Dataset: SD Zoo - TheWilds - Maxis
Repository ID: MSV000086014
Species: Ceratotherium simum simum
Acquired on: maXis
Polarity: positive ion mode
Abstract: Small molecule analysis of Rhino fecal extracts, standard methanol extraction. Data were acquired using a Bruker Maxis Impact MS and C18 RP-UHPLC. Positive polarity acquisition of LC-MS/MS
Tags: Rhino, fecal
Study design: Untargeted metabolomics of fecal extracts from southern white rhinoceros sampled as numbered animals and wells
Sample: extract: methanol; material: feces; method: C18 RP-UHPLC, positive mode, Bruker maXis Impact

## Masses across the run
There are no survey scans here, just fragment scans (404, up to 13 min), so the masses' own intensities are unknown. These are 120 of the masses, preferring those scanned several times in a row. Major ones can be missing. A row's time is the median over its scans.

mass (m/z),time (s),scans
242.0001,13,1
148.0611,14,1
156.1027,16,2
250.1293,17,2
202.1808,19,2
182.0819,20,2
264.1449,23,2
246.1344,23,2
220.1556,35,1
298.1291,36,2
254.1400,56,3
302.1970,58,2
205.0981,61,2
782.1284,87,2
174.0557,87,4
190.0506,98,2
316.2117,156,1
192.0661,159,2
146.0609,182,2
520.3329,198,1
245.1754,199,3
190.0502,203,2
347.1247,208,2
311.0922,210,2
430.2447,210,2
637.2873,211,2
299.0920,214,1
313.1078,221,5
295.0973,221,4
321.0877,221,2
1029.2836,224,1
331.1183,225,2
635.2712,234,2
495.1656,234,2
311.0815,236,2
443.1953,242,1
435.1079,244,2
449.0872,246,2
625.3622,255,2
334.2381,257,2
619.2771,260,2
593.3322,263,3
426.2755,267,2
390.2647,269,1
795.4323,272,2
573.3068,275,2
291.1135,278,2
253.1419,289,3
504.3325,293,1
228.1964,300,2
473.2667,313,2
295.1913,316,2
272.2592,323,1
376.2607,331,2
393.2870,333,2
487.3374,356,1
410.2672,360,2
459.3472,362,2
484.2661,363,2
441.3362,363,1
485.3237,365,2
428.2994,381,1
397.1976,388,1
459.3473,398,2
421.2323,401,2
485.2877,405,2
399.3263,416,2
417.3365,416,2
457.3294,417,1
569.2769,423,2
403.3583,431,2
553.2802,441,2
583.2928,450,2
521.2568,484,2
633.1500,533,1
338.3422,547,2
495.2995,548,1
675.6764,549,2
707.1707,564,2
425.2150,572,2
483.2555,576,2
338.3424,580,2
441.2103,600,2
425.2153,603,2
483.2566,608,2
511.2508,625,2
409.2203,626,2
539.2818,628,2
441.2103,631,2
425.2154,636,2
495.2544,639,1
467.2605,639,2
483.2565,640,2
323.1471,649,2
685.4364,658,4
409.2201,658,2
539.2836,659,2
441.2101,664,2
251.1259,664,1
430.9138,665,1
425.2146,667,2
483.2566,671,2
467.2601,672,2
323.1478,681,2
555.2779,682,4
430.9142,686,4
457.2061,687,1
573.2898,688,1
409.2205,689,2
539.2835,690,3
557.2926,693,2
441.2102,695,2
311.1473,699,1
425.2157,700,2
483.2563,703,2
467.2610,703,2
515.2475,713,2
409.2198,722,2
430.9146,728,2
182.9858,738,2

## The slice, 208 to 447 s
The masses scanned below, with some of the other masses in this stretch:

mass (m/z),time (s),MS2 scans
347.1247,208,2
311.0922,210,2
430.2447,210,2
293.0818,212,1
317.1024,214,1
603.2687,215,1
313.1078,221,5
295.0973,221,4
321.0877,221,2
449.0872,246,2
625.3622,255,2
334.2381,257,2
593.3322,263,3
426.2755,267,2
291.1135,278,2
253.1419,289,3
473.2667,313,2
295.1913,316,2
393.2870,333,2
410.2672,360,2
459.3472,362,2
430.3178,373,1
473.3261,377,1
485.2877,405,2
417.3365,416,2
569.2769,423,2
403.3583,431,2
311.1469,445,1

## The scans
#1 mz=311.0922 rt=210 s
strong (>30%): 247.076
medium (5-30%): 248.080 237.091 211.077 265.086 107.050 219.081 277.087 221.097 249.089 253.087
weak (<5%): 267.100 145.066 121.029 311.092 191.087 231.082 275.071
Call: Ion C18H15O5+, likely [M+H]+ of C18H14O5; structure open.
Fragment ions: 107.050: C7H7O+ | 121.029: C7H5O2+ | 145.066: C10H9O+ | 211.077: C14H11O2+ | 219.081: C16H11O+ (loss of C2H4O4) | 221.097: C16H13O+ (loss of C2H2O4) | 237.091: C16H13O2+ (loss of C2H2O3) | 247.076: C17H11O2+ (loss of CH2O2 + H2O) | 253.087: C16H13O3+ (loss of C2H2O2) | 311.092: C18H15O5+ (precursor)

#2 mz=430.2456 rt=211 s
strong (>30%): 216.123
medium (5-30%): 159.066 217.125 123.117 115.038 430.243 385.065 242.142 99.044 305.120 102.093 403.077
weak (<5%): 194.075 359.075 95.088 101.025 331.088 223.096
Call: Likely COC(=O)CCC(=O)OCCN1C(C)(C)CC(OC(=O)CCC(=O)OC)CC1(C)C (C21H35NO8, [M+H]+).
Structure candidates for C21H35NO8 [M+H]+, most likely first: COC(=O)CCC(=O)OCCN1C(C)(C)CC(OC(=O)CCC(=O)OC)CC1(C)C, p=0.76 | other, p=0.24
Fragment ions: 99.044: C5H7O2+ | 123.117: C9H15+ | 159.066: C7H11O4+ (*CCOC(=O)CCC(=O)OC) | 216.123: C10H18NO4+ | 242.142: C12H20NO4+ | 430.243: C21H36NO8+ (precursor)

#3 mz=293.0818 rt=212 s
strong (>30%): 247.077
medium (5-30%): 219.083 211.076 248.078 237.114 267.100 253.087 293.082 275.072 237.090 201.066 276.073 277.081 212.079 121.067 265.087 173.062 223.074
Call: Appears at about the same time as scan 1, and the two masses fit one molecule, C18H14O5, as [M+H]+ there and [M+H-H2O]+ here. The ion is then C18H13O4+.
Structure candidates for C18H12O4 [M+H]+, most likely first: Polyporic acid, O=C1C(O)=C(c2ccccc2)C(=O)C(O)=C1c1ccccc1, p=0.09 | Tanshinol A, Cc1coc2c1C(=O)C(=O)c1c-2ccc2c(CO)cccc12, p=0.06 | O=C1C(O)=CC2=COC(=O)C3C=CC(c4ccccc4)=C1C23, p=0.05 | 2,3-bis(4-hydroxyphenyl)cyclohexa-2,5-diene-1,4-dione, O=C1C=CC(=O)C(c2ccc(O)cc2)=C1c1ccc(O)cc1, p=0.03 | other, p=0.77
Fragment ions: 211.076: C14H11O2+ (loss of C4H2O2) | 219.083: C16H11O+ (loss of C2H2O3) | 247.077: C17H11O2+ (loss of CH2O2) | 265.087: C17H13O3+ (loss of CO) | 275.072: C18H11O3+ (loss of H2O) | 293.082: C18H13O4+ (precursor)

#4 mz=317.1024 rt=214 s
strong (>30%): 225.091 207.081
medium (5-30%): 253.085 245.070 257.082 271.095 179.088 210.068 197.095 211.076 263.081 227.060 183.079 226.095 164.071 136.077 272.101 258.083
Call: Best ion formula, uncertain: C17H17O6+. This ion alone may not settle the call.
Fragment ions: 179.088: C14H11+ | 207.081: C15H11O+ | 211.076: C14H11O2+ | 225.091: C15H13O2+ (loss of C2H4O4) | 257.082: C15H13O4+ (loss of C2H4O2)

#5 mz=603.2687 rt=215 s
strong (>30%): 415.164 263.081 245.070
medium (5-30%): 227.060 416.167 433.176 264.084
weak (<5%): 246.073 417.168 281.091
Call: Candidate ion formulas, none certain: C32H40N2NaO8+, score 0.10.

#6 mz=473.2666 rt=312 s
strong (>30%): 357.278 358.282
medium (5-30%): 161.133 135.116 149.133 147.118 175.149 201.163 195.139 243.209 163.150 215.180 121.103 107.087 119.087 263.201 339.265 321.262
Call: Best ion formula, uncertain: C24H42O7P+. Some main peaks are unassigned, so the spectrum may be mixed.

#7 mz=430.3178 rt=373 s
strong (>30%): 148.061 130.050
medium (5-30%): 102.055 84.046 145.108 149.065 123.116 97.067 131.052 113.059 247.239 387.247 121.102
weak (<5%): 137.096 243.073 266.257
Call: [M+H]+ of C23H43NO6; a weak lead is 2-(12-hydroxyoctadecanoylamino)pentanedioic acid, CCCCCCC(O)CCCCCCCCCCC(=O)NC(CCC(=O)O)C(=O)O or something close to it.
Structure candidates for C23H43NO6 [M+H]+, most likely first: 2-(12-hydroxyoctadecanoylamino)pentanedioic acid, CCCCCCC(O)CCCCCCCCCCC(=O)NC(CCC(=O)O)C(=O)O, p=0.33 | 3-hydroxyoctadecanoyl glutamic acid, CCCCCCCCCCCCCCCC(O)CC(=O)NC(CCC(=O)O)C(=O)O (in silico), p=0.06 | other, p=0.61
Fragment ions: 84.046: C4H6NO+ | 102.055: C4H8NO2+ | 113.059: C6H9O2+ | 121.102: C9H13+ | 130.050: C5H8NO3+ | 137.096: C9H13O+ | 148.061: C5H10NO4+

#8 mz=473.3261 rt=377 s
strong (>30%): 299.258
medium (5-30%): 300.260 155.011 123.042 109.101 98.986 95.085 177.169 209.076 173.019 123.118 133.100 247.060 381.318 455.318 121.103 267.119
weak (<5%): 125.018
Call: Low-mass fragments fit 123.118 C9H15+, 121.103 C9H13+.

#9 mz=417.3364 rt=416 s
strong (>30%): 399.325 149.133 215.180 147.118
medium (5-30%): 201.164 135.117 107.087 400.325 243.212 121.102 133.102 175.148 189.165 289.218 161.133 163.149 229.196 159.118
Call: The ion is C27H45O3+. Likely class: Steroids and steroid derivatives.
Fragment ions: 107.087: C8H11+ | 121.102: C9H13+ | 133.102: C10H13+ | 135.117: C10H15+ | 147.118: C11H15+ | 149.133: C11H17+ | 159.118: C12H15+ | 161.133: C12H17+ | 163.149: C12H19+ | 175.148: C13H19+ | 189.165: C14H21+ | 201.164: C15H21+ | 215.180: C16H23+ | 229.196: C17H25+ | 243.212: C18H27+ | 289.218: C19H29O2+

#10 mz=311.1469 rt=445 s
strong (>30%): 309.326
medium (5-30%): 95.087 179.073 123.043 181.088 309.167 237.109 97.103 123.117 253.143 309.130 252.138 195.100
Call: Best ion formula, uncertain: C14H24NaO6+. This spectrum alone may not be enough to confirm it. Some main peaks are unassigned, so the spectrum may be mixed.

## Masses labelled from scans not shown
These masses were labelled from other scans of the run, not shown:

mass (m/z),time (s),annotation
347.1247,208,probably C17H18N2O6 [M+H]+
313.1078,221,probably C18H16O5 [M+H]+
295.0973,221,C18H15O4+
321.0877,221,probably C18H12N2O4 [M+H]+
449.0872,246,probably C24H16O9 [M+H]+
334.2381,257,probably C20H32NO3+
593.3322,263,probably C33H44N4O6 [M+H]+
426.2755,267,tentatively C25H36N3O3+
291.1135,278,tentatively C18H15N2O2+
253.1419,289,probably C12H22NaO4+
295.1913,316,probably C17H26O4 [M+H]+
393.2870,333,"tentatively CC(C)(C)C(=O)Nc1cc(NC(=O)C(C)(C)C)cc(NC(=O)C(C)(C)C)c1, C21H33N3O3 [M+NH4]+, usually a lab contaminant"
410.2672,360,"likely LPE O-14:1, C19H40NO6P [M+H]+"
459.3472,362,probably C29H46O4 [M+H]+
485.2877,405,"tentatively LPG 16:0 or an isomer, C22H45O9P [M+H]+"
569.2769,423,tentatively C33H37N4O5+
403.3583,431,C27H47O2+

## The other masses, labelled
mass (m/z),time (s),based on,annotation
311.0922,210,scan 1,probably C18H14O5 [M+H]+
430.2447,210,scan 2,"likely COC(=O)CCC(=O)OCCN1C(C)(C)CC(OC(=O)CCC(=O)OC)CC1(C)C, C21H35NO8 [M+H]+, usually a lab contaminant"
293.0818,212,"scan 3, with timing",probably [M+H-H2O]+ of the molecule that gives 311.0922 (C18H14O5)
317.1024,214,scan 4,tentatively C17H17O6+
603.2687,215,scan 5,unknown
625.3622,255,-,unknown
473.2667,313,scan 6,tentatively C24H42O7P+ (the spectrum may be mixed)
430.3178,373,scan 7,"tentatively 2-(12-hydroxyoctadecanoylamino)pentanedioic acid or an isomer, C23H43NO6 [M+H]+"
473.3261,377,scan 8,unknown
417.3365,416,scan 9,C27H45O3+
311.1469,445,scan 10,tentatively C14H24NaO6+ (the spectrum may be mixed)

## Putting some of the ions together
- At 210 s, 2 masses probably come from one molecule, C18H14O5: 311.0922 [M+H]+ and 293.0818 [M+H-H2O]+.